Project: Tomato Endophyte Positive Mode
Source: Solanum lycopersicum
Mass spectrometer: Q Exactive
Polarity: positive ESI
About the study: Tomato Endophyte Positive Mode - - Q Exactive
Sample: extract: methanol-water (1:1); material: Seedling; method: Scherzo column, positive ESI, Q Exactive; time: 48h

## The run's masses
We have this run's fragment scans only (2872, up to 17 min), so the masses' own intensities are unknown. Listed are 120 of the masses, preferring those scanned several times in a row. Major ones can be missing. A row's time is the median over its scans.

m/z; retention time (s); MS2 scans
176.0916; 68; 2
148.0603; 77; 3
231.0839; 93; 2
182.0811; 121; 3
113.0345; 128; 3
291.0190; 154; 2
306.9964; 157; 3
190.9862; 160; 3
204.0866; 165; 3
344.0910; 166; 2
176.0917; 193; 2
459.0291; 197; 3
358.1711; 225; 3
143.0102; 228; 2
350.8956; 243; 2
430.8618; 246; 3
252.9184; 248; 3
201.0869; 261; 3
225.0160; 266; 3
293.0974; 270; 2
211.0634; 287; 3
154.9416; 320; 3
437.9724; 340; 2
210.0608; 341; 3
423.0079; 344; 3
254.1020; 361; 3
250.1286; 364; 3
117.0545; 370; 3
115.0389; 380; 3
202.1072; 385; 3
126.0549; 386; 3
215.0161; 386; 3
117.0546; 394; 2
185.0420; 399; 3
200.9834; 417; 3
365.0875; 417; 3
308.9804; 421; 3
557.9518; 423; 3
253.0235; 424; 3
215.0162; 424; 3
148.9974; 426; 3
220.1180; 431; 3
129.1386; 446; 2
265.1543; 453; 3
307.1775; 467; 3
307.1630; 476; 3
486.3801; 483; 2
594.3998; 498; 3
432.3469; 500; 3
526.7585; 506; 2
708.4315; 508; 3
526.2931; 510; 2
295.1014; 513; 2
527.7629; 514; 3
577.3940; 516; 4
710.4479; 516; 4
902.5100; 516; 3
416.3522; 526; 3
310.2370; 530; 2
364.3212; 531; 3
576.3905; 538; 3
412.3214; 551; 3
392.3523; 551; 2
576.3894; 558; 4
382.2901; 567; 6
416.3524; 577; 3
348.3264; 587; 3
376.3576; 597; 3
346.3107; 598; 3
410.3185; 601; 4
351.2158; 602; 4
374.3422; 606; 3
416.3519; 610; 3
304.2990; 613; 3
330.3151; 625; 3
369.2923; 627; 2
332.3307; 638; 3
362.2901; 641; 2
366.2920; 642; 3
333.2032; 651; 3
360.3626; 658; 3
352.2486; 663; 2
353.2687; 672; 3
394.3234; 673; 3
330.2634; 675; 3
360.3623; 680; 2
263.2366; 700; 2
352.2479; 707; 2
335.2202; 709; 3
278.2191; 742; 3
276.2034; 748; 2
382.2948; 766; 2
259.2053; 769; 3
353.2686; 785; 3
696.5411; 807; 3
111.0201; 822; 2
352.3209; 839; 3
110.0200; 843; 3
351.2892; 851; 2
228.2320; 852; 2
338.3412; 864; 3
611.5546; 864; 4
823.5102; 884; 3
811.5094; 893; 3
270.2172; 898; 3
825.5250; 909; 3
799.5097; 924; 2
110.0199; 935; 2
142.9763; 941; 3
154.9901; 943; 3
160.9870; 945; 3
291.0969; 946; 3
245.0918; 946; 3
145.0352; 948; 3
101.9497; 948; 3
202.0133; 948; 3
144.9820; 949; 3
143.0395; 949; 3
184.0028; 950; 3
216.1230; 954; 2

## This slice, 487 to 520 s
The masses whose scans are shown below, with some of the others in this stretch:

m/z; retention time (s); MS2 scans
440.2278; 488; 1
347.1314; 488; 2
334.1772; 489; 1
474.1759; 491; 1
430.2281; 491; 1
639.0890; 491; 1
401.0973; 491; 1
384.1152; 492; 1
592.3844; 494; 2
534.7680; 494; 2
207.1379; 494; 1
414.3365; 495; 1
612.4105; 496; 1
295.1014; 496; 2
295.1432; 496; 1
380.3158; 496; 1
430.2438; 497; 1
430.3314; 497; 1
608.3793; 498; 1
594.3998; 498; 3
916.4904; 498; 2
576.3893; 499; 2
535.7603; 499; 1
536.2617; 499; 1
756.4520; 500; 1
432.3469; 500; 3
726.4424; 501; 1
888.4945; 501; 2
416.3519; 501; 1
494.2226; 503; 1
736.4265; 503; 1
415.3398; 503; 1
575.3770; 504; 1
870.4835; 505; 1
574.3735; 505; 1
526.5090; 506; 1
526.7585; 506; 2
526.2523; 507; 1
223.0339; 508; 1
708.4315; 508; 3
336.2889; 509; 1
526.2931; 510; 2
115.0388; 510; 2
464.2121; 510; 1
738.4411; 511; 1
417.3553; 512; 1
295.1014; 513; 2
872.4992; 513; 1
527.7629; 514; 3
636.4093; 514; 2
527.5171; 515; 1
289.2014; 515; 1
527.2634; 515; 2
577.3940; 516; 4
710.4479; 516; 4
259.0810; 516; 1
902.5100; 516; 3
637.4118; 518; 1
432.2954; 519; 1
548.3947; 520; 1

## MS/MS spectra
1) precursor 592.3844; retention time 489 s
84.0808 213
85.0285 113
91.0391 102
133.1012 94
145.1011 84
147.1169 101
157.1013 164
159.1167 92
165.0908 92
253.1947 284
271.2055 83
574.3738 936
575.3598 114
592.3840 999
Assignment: Likely formula C33H53NO8 ([M+H]+, ion C33H54NO8+). Likely class: Steroids and steroid derivatives.
Structure candidates for C33H53NO8 [M+H]+, most likely first:
- CC1CNC2(OC3CC4C5CC=C6CC(OC7OC(CO)C(O)C(O)C7O)CCC6(C)C5CCC4(C)C3C2C)C(O)C1 (in silico) 15%
- other 85%
Peaks:
- 592.3840 = precursor
- 575.3598 = C33H51O8+ (NH3 lost)
- 574.3738 = C33H52NO7+ (H2O lost)
- 271.2055 = C19H27O+
- 253.1947 = C19H25+
- 165.0908 = C10H13O2+
- 159.1167 = C12H15+
- 157.1013 = C12H13+
- 147.1169 = C11H15+
- 145.1011 = C11H13+
- 133.1012 = C10H13+
- 91.0391 = C3H7O3+
- 85.0285 = C4H5O2+
- 84.0808 = C5H10N+

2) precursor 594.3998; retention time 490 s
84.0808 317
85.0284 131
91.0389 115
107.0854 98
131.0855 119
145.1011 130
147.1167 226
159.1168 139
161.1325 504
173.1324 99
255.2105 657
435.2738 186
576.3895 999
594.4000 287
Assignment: Likely formula C33H55NO8 ([M+H]+, ion C33H56NO8+). Likely class: Steroids and steroid derivatives.
Structure candidates for C33H55NO8 [M+H]+, most likely first:
- CC1CNC2(OC3CC4C5CCC6CC(OC7OC(CO)C(O)C(O)C7O)CCC6(C)C5CCC4(C)C3C2C)C(O)C1 (in silico) 12%
- other 88%
Peaks:
- 594.4000 = precursor
- 576.3895 = C33H54NO7+ (H2O lost)
- 435.2738 = C25H39O6+
- 255.2105 = C19H27+
- 173.1324 = C13H17+
- 161.1325 = C12H17+
- 159.1168 = C12H15+
- 147.1167 = C11H15+
- 145.1011 = C11H13+
- 131.0855 = C10H11+
- 107.0854 = C8H11+
- 91.0389 = C3H7O3+
- 85.0284 = C4H5O2+
- 84.0808 = C5H10N+

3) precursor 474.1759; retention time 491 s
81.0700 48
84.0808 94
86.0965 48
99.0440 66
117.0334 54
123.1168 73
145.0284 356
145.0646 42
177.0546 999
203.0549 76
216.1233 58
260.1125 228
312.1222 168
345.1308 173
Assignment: Ion formula C24H28NO9+; adduct and structure open.
Peaks:
- 312.1222 = C18H18NO4+
- 260.1125 = C11H18NO6+
- 216.1233 = C10H18NO4+
- 203.0549 = C8H11O6+
- 177.0546 = C10H9O3+
- 145.0646 = C10H9O+
- 145.0284 = C9H5O2+
- 123.1168 = C9H15+
- 117.0334 = C8H5O+
- 99.0440 = C5H7O2+
- 86.0965 = C5H12N+
- 84.0808 = C5H10N+
- 81.0700 = C6H9+

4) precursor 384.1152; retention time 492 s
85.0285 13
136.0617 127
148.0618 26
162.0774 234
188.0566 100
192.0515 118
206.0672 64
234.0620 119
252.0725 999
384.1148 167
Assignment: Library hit: S-N6-succinyladenosine; C14H17N5O8; [M+H]+; O=C(O)CC(Nc1ncnc2c1ncn2C1OC(CO)C(O)C1O)C(=O)O. (Purine nucleosides).
Peaks:
- 384.1148 = precursor
- 252.0725 = C9H10N5O4+ (*n1cnc2c(NC(CC(=O)O)C(=O)O)ncnc21)
- 234.0620 = C9H8N5O3+
- 206.0672 = C8H8N5O2+
- 192.0515 = C7H6N5O2+
- 188.0566 = C8H6N5O+
- 162.0774 = C7H8N5+
- 148.0618 = C6H6N5+
- 136.0617 = C5H6N5+ protonated adenine

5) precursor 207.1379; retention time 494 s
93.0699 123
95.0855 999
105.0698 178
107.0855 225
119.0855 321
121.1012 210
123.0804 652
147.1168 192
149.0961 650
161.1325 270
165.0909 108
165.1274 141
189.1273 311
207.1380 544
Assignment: Ion formula C13H19O2+; adduct and structure open.
Structure candidates for C13H18O2 [M+H]+, most likely first:
- 4-Oxo-b-ionone, CC(=O)C=CC1=C(C)C(=O)CCC1(C)C 8%
- 3,5,5-trimethyl-4-[(E)-3-oxobut-1-enyl]cyclohex-2-en-1-one, CC(=O)C=CC1C(C)=CC(=O)CC1(C)C 5%
- other 87%
Peaks:
- 207.1380 = precursor
- 189.1273 = C13H17O+ (H2O lost)
- 165.1274 = C11H17O+ (C2H2O lost)
- 165.0909 = C10H13O2+ (C3H6 lost)
- 161.1325 = C12H17+ (CH2O2 lost)
- 149.0961 = C10H13O+ (C3H6O lost)
- 147.1168 = C11H15+ (C2H4O2 lost)
- 123.0804 = C8H11O+ (C5H8O lost)
- 121.1012 = C9H13+ (C4H6O2 lost)
- 119.0855 = C9H11+ (C4H8O2 lost)
- 107.0855 = C8H11+
- 105.0698 = C8H9+
- 95.0855 = C7H11+
- 93.0699 = C7H9+

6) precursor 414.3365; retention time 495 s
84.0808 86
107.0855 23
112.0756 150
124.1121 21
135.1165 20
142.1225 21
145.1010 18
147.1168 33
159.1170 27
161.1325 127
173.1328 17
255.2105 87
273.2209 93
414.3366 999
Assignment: Ion formula C27H44NO2+; adduct and structure open.
Peaks:
- 414.3366 = precursor
- 273.2209 = C19H29O+
- 255.2105 = C19H27+
- 173.1328 = C13H17+
- 161.1325 = C12H17+
- 159.1170 = C12H15+
- 147.1168 = C11H15+
- 145.1010 = C11H13+
- 142.1225 = C8H16NO+
- 135.1165 = C10H15+
- 124.1121 = C8H14N+
- 112.0756 = C6H10NO+
- 107.0855 = C8H11+
- 84.0808 = C5H10N+

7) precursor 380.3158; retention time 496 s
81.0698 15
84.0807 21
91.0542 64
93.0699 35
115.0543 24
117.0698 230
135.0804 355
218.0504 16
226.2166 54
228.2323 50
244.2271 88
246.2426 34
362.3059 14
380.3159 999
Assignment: Ion formula C23H42NO3+; adduct and structure open.
Peaks:
- 380.3159 = precursor
- 246.2426 = C14H32NO2+
- 244.2271 = C14H30NO2+
- 228.2323 = C14H30NO+
- 226.2166 = C14H28NO+
- 135.0804 = C9H11O+
- 117.0698 = C9H9+
- 115.0543 = C9H7+
- 93.0699 = C7H9+
- 91.0542 = C7H7+
- 84.0807 = C5H10N+
- 81.0698 = C6H9+

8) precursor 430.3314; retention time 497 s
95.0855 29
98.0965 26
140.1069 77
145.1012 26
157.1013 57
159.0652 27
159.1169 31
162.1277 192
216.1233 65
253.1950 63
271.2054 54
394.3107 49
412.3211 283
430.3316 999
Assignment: Ion formula C27H44NO3+; adduct and structure open. Likely class: Steroids and steroid derivatives.
Peaks:
- 430.3316 = precursor
- 412.3211 = C27H42NO2+ (H2O lost)
- 394.3107 = C27H40NO+ (2 H2O lost)
- 271.2054 = C19H27O+
- 253.1950 = C19H25+
- 162.1277 = C11H16N+
- 159.1169 = C12H15+
- 157.1013 = C12H13+
- 145.1012 = C11H13+
- 140.1069 = C8H14NO+
- 98.0965 = C6H12N+
- 95.0855 = C7H11+

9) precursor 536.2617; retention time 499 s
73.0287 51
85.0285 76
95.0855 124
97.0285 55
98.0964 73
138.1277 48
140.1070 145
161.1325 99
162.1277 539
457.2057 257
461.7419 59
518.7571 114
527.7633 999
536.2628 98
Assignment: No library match. No formula scored well. Low-mass fragments fit 162.1277 C11H16N+, 161.1325 C12H17+, 140.1070 C8H14NO+, 98.0964 C6H12N+, 97.0285 C5H5O2+, 95.0855 C7H11+, 85.0285 C4H5O2+, 73.0287 C3H5O2+.

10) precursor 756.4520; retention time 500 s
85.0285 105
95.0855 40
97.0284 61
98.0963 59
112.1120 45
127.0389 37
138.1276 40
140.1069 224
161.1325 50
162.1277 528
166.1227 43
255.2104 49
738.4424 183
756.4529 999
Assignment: Likely formula C39H65NO13 ([M+H]+, ion C39H66NO13+). Likely class: Steroids and steroid derivatives.
Peaks:
- 756.4529 = precursor
- 738.4424 = C39H64NO12+ (H2O lost)
- 255.2104 = C19H27+
- 166.1227 = C10H16NO+
- 162.1277 = C11H16N+
- 161.1325 = C12H17+
- 140.1069 = C8H14NO+
- 138.1276 = C9H16N+
- 127.0389 = C6H7O3+
- 112.1120 = C7H14N+
- 98.0963 = C6H12N+
- 97.0284 = C5H5O2+
- 95.0855 = C7H11+
- 85.0285 = C4H5O2+

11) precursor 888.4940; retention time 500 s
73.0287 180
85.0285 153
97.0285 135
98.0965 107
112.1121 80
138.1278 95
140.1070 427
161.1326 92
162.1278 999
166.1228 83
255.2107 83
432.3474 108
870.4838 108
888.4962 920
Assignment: Likely formula C44H73NO17 ([M+H]+, ion C44H74NO17+). Likely class: Steroids and steroid derivatives.
Peaks:
- 888.4962 = precursor
- 870.4838 = C44H72NO16+ (H2O lost)
- 432.3474 = C27H46NO3+
- 255.2107 = C19H27+
- 166.1228 = C10H16NO+
- 162.1278 = C11H16N+
- 161.1326 = C12H17+
- 140.1070 = C8H14NO+
- 138.1278 = C9H16N+
- 112.1121 = C7H14N+
- 98.0965 = C6H12N+
- 97.0285 = C5H5O2+
- 85.0285 = C4H5O2+
- 73.0287 = C3H5O2+

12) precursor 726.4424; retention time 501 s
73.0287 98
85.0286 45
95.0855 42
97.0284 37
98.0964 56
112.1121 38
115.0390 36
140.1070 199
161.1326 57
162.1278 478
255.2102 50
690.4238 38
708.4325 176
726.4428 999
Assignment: Likely formula C38H63NO12 ([M+H]+, ion C38H64NO12+). Likely class: Steroids and steroid derivatives.
Peaks:
- 726.4428 = precursor
- 708.4325 = C38H62NO11+ (H2O lost)
- 690.4238 = C38H60NO10+ (2 H2O lost)
- 255.2102 = C19H27+
- 162.1278 = C11H16N+
- 161.1326 = C12H17+
- 140.1070 = C8H14NO+
- 115.0390 = C5H7O3+
- 112.1121 = C7H14N+
- 98.0964 = C6H12N+
- 97.0284 = C5H5O2+
- 95.0855 = C7H11+
- 85.0286 = C4H5O2+
- 73.0287 = C3H5O2+

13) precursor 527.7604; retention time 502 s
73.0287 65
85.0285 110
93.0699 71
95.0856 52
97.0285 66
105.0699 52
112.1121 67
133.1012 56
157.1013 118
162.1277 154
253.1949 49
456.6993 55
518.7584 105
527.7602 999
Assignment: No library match. No formula scored well. Low-mass fragments fit 162.1277 C11H16N+, 157.1013 C12H13+, 133.1012 C10H13+, 112.1121 C7H14N+, 105.0699 C8H9+, 97.0285 C5H5O2+, 95.0856 C7H11+, 93.0699 C7H9+, 85.0285 C4H5O2+, 73.0287 C3H5O2+.

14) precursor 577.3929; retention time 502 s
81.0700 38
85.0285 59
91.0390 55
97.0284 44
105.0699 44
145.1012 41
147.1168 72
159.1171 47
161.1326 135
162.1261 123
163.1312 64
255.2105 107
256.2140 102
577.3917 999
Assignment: Likely formula C33H53NO7 ([M+H]+, ion C33H54NO7+). Likely class: Steroids and steroid derivatives. What was isolated is the M+1 isotope of that ion.

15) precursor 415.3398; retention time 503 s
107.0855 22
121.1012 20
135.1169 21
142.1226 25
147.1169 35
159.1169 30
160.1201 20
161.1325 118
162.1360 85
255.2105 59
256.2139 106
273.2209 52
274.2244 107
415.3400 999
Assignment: Likely formula C27H43NO2 ([M+H]+, ion C27H44NO2+). What was isolated is the M+1 isotope of that ion.

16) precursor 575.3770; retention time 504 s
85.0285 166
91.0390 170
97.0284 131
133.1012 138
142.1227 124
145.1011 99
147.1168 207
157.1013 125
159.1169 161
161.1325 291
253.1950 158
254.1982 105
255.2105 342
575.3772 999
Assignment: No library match. No formula scored well. Low-mass fragments fit 161.1325 C12H17+, 159.1169 C12H15+, 157.1013 C12H13+, 147.1168 C11H15+, 145.1011 C11H13+, 142.1227 C8H16NO+, 133.1012 C10H13+, 97.0284 C5H5O2+, 91.0390 C3H7O3+, 85.0285 C4H5O2+.

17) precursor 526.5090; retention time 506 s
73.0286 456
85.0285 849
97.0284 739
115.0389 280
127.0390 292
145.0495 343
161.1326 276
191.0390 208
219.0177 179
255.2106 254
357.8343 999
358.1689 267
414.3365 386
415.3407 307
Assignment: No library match. No formula scored well. Low-mass fragments fit 161.1326 C12H17+, 127.0390 C6H7O3+, 115.0389 C5H7O3+, 97.0284 C5H5O2+, 85.0285 C4H5O2+, 73.0286 C3H5O2+.

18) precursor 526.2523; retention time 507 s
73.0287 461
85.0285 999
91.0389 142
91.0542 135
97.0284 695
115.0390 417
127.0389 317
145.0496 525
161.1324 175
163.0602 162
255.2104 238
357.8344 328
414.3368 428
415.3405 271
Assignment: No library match. Ranked ion formulas (unconfirmed): C26H37N3NaO7+, score 0.10. Low-mass fragments fit 163.0602 C6H11O5+, 161.1324 C12H17+, 145.0496 C6H9O4+, 127.0389 C6H7O3+, 115.0390 C5H7O3+, 97.0284 C5H5O2+, 91.0542 C7H7+, 91.0389 C3H7O3+, 85.0285 C4H5O2+, 73.0287 C3H5O2+.

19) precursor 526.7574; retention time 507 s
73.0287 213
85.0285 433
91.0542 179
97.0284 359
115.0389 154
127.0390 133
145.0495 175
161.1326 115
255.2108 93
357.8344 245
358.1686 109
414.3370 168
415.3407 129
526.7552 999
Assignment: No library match. No formula scored well. Low-mass fragments fit 161.1326 C12H17+, 127.0390 C6H7O3+, 115.0389 C5H7O3+, 97.0284 C5H5O2+, 91.0542 C7H7+, 85.0285 C4H5O2+, 73.0287 C3H5O2+.

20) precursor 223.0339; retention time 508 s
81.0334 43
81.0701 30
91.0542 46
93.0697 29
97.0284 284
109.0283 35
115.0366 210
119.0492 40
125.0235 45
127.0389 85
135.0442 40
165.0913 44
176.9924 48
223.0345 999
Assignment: Likely formula C5H13O6P ([M+Na]+, ion C5H13NaO6P+).
Structure candidates for C5H13O6P [M+Na]+, most likely first:
- 2,3-dihydroxypropyl ethyl hydrogen phosphate, CCOP(=O)(O)OCC(O)CO 19%
- 1,3-dihydroxypropan-2-yl ethyl hydrogen phosphate, CCOP(=O)(O)OC(CO)CO 11%
- other 70%
Peaks:
- 223.0345 = precursor
- 176.9924 = C3H7NaO5P+ (C2H6O lost)
- 115.0366 = C3H8NaO3+
- 97.0284 = C5H5O2+
- 81.0334 = C5H5O+

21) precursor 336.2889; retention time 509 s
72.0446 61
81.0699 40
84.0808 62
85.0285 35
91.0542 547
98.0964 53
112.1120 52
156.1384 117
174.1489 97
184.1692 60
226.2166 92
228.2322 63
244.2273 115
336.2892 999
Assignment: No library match. Ranked ion formulas (unconfirmed): C21H38NO2+, score 0.77. Assuming C21H38NO2+: assigned ions: 244.2273 C14H30NO2+, 228.2322 C14H30NO+, 226.2166 C14H28NO+, 184.1692 C11H22NO+, 174.1489 C9H20NO2+, 156.1384 C9H18NO+, 112.1120 C7H14N+, 98.0964 C6H12N+, 91.0542 C7H7+, 85.0285 C4H5O2+, 84.0808 C5H10N+, 81.0699 C6H9+, 72.0446 C3H6NO+.

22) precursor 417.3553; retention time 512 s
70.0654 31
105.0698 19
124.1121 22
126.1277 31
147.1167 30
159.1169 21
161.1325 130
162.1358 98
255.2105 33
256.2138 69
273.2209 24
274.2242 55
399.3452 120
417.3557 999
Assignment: Tentatively Tomatidine, CC1CCC2(NC1)OC1CC3C4CCC5CC(O)CCC5(C)C4CCC3(C)C1C2C (C27H45NO2, [M+H]+). What was isolated is the M+1 isotope of that ion.

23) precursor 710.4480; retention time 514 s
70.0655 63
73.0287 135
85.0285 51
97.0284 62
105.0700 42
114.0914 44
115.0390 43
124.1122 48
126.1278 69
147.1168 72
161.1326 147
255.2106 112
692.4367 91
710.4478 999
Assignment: [M+H]+ of C38H63NO11; a weak lead is CC1CCC2(NC1)OC1CC3C4CCC5CC(OC6OC(CO)C(OC7OCC(O)C(O)C7O)C(O)C6O)CCC5(C)C4CCC3(C)C1C2C or something close to it. Likely class: Steroids and steroid derivatives.
Structure candidates for C38H63NO11 [M+H]+, most likely first:
- CC1CCC2(NC1)OC1CC3C4CCC5CC(OC6OC(CO)C(OC7OCC(O)C(O)C7O)C(O)C6O)CCC5(C)C4CCC3(C)C1C2C 33%
- CC1CCC2(NC1)OC1CC3C4CCC5CC(OC6OC(CO)C(O)C(OC7OCC(O)C(O)C7O)C6O)CCC5(C)C4CCC3(C)C1C2C 4%
- CC1CCC2(NC1)OC1CC3C4CCC5CC(OC6OC(COC7OCC(O)C(O)C7O)C(O)C(O)C6O)CCC5(C)C4CCC3(C)C1C2C 3%
- other 60%
Peaks:
- 710.4478 = precursor
- 692.4367 = C38H62NO10+ (H2O lost)
- 255.2106 = C19H27+
- 161.1326 = C12H17+
- 147.1168 = C11H15+
- 126.1278 = C8H16N+
- 124.1122 = C8H14N+
- 115.0390 = C5H7O3+
- 114.0914 = C6H12NO+
- 105.0700 = C8H9+
- 97.0284 = C5H5O2+
- 85.0285 = C4H5O2+
- 73.0287 = C3H5O2+
- 70.0655 = C4H8N+

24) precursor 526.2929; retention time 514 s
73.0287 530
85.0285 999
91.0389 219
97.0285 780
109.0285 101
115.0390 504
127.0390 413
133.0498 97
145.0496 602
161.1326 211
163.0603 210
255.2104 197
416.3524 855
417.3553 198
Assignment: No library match. No formula scored well. Low-mass fragments fit 163.0603 C6H11O5+, 161.1326 C12H17+, 145.0496 C6H9O4+, 127.0390 C6H7O3+, 115.0390 C5H7O3+, 109.0285 C6H5O2+, 97.0285 C5H5O2+, 91.0389 C3H7O3+, 85.0285 C4H5O2+, 73.0287 C3H5O2+.

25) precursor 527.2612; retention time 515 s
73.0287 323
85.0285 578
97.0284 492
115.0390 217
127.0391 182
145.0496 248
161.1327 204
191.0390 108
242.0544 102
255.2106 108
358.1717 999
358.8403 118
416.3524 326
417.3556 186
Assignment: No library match. No formula scored well. Low-mass fragments fit 161.1327 C12H17+, 145.0496 C6H9O4+, 127.0391 C6H7O3+, 115.0390 C5H7O3+, 97.0284 C5H5O2+, 85.0285 C4H5O2+, 73.0287 C3H5O2+.

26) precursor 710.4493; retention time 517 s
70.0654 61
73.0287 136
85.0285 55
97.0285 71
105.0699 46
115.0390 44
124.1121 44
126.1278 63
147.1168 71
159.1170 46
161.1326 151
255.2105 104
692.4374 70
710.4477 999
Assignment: [M+H]+ of C38H63NO11; a weak lead is CC1CCC2(NC1)OC1CC3C4CCC5CC(OC6OC(CO)C(OC7OCC(O)C(O)C7O)C(O)C6O)CCC5(C)C4CCC3(C)C1C2C or something close to it. Likely class: Steroids and steroid derivatives.
Structure candidates for C38H63NO11 [M+H]+, most likely first:
- CC1CCC2(NC1)OC1CC3C4CCC5CC(OC6OC(CO)C(OC7OCC(O)C(O)C7O)C(O)C6O)CCC5(C)C4CCC3(C)C1C2C 33%
- CC1CCC2(NC1)OC1CC3C4CCC5CC(OC6OC(CO)C(O)C(OC7OCC(O)C(O)C7O)C6O)CCC5(C)C4CCC3(C)C1C2C 4%
- CC1CCC2(NC1)OC1CC3C4CCC5CC(OC6OC(COC7OCC(O)C(O)C7O)C(O)C(O)C6O)CCC5(C)C4CCC3(C)C1C2C 3%
- other 60%
Peaks:
- 710.4477 = precursor
- 692.4374 = C38H62NO10+ (H2O lost)
- 255.2105 = C19H27+
- 161.1326 = C12H17+
- 159.1170 = C12H15+
- 147.1168 = C11H15+
- 126.1278 = C8H16N+
- 124.1121 = C8H14N+
- 115.0390 = C5H7O3+
- 105.0699 = C8H9+
- 97.0285 = C5H5O2+
- 85.0285 = C4H5O2+
- 73.0287 = C3H5O2+
- 70.0654 = C4H8N+

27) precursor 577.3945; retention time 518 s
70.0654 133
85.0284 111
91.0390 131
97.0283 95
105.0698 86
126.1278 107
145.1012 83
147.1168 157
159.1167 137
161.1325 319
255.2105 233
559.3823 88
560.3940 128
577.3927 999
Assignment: Likely formula C33H53NO7 ([M+H]+, ion C33H54NO7+). What was isolated is the M+1 isotope of that ion.

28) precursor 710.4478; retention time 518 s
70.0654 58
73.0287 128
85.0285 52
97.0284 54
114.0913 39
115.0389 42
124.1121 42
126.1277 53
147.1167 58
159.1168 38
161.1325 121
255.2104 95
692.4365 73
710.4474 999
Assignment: [M+H]+ of C38H63NO11; a weak lead is CC1CCC2(NC1)OC1CC3C4CCC5CC(OC6OC(CO)C(OC7OCC(O)C(O)C7O)C(O)C6O)CCC5(C)C4CCC3(C)C1C2C or something close to it. Likely class: Steroids and steroid derivatives.
Structure candidates for C38H63NO11 [M+H]+, most likely first:
- CC1CCC2(NC1)OC1CC3C4CCC5CC(OC6OC(CO)C(OC7OCC(O)C(O)C7O)C(O)C6O)CCC5(C)C4CCC3(C)C1C2C 33%
- CC1CCC2(NC1)OC1CC3C4CCC5CC(OC6OC(CO)C(O)C(OC7OCC(O)C(O)C7O)C6O)CCC5(C)C4CCC3(C)C1C2C 4%
- CC1CCC2(NC1)OC1CC3C4CCC5CC(OC6OC(COC7OCC(O)C(O)C7O)C(O)C(O)C6O)CCC5(C)C4CCC3(C)C1C2C 3%
- other 60%
Peaks:
- 710.4474 = precursor
- 692.4365 = C38H62NO10+ (H2O lost)
- 255.2104 = C19H27+
- 161.1325 = C12H17+
- 159.1168 = C12H15+
- 147.1167 = C11H15+
- 126.1277 = C8H16N+
- 124.1121 = C8H14N+
- 115.0389 = C5H7O3+
- 114.0913 = C6H12NO+
- 97.0284 = C5H5O2+
- 85.0285 = C4H5O2+
- 73.0287 = C3H5O2+
- 70.0654 = C4H8N+

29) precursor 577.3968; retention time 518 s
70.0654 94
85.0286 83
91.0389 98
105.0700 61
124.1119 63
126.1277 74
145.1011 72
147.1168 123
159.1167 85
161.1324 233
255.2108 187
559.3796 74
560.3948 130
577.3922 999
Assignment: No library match. No formula scored well. Low-mass fragments fit 161.1324 C12H17+, 159.1167 C12H15+, 147.1168 C11H15+, 145.1011 C11H13+, 126.1277 C8H16N+, 124.1119 C8H14N+, 105.0700 C8H9+, 91.0389 C3H7O3+, 85.0286 C4H5O2+, 70.0654 C4H8N+.

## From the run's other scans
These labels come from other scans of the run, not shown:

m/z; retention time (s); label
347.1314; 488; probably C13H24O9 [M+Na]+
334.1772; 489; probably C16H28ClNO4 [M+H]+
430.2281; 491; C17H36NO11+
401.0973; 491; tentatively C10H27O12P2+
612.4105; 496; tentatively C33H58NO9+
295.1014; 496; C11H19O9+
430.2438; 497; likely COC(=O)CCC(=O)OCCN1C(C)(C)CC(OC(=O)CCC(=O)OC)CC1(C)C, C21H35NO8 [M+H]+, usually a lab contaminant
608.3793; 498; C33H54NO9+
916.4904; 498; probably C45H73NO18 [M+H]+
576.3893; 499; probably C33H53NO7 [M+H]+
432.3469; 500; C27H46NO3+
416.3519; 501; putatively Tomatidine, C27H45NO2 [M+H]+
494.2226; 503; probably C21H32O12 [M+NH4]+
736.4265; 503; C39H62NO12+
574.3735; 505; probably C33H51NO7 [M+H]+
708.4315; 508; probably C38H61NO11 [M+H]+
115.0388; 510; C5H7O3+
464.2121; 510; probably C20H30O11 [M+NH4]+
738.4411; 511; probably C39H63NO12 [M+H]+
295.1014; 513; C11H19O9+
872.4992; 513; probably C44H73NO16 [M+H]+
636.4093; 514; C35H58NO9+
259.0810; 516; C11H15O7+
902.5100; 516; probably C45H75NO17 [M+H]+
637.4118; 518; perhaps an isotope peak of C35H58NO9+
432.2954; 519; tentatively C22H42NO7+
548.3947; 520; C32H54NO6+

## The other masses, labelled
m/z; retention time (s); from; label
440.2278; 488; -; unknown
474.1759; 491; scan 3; C24H28NO9+
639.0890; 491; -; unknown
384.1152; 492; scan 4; putatively S-N6-succinyladenosine, C14H17N5O8 [M+H]+
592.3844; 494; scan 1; probably C33H53NO8 [M+H]+
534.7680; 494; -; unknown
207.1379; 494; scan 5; C13H19O2+
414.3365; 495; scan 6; C27H44NO2+
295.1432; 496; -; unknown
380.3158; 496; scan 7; C23H42NO3+
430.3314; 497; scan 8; C27H44NO3+
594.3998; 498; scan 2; probably C33H55NO8 [M+H]+
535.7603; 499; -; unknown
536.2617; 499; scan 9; unknown
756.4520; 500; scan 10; probably C39H65NO13 [M+H]+
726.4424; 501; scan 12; probably C38H63NO12 [M+H]+
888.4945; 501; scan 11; probably C44H73NO17 [M+H]+
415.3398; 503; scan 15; perhaps an isotope peak of C27H44NO2+
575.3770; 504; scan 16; unknown
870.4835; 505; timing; probably [M+H-H2O]+ of the molecule that gives 888.4945 (C44H73NO17)
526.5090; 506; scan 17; unknown
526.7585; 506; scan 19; unknown
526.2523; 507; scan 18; unknown
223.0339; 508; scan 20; probably C5H13O6P [M+Na]+
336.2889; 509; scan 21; unknown
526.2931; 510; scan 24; unknown
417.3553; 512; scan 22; perhaps an isotope peak of C27H46NO2+
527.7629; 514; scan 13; unknown
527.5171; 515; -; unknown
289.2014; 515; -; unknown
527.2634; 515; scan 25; unknown
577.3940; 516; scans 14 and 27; perhaps an isotope peak of C33H54NO7+
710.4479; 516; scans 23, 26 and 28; tentatively CC1CCC2(NC1)OC1CC3C4CCC5CC(OC6OC(CO)C(OC7OCC(O)C(O)C7O)C(O)C6O)CCC5(C)C4CCC3(C)C1C2C or an isomer, C38H63NO11 [M+H]+

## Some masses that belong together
- At 501 s, 2 masses probably come from one molecule, C44H73NO17: 888.4945 [M+H]+ and 870.4835 [M+H-H2O]+.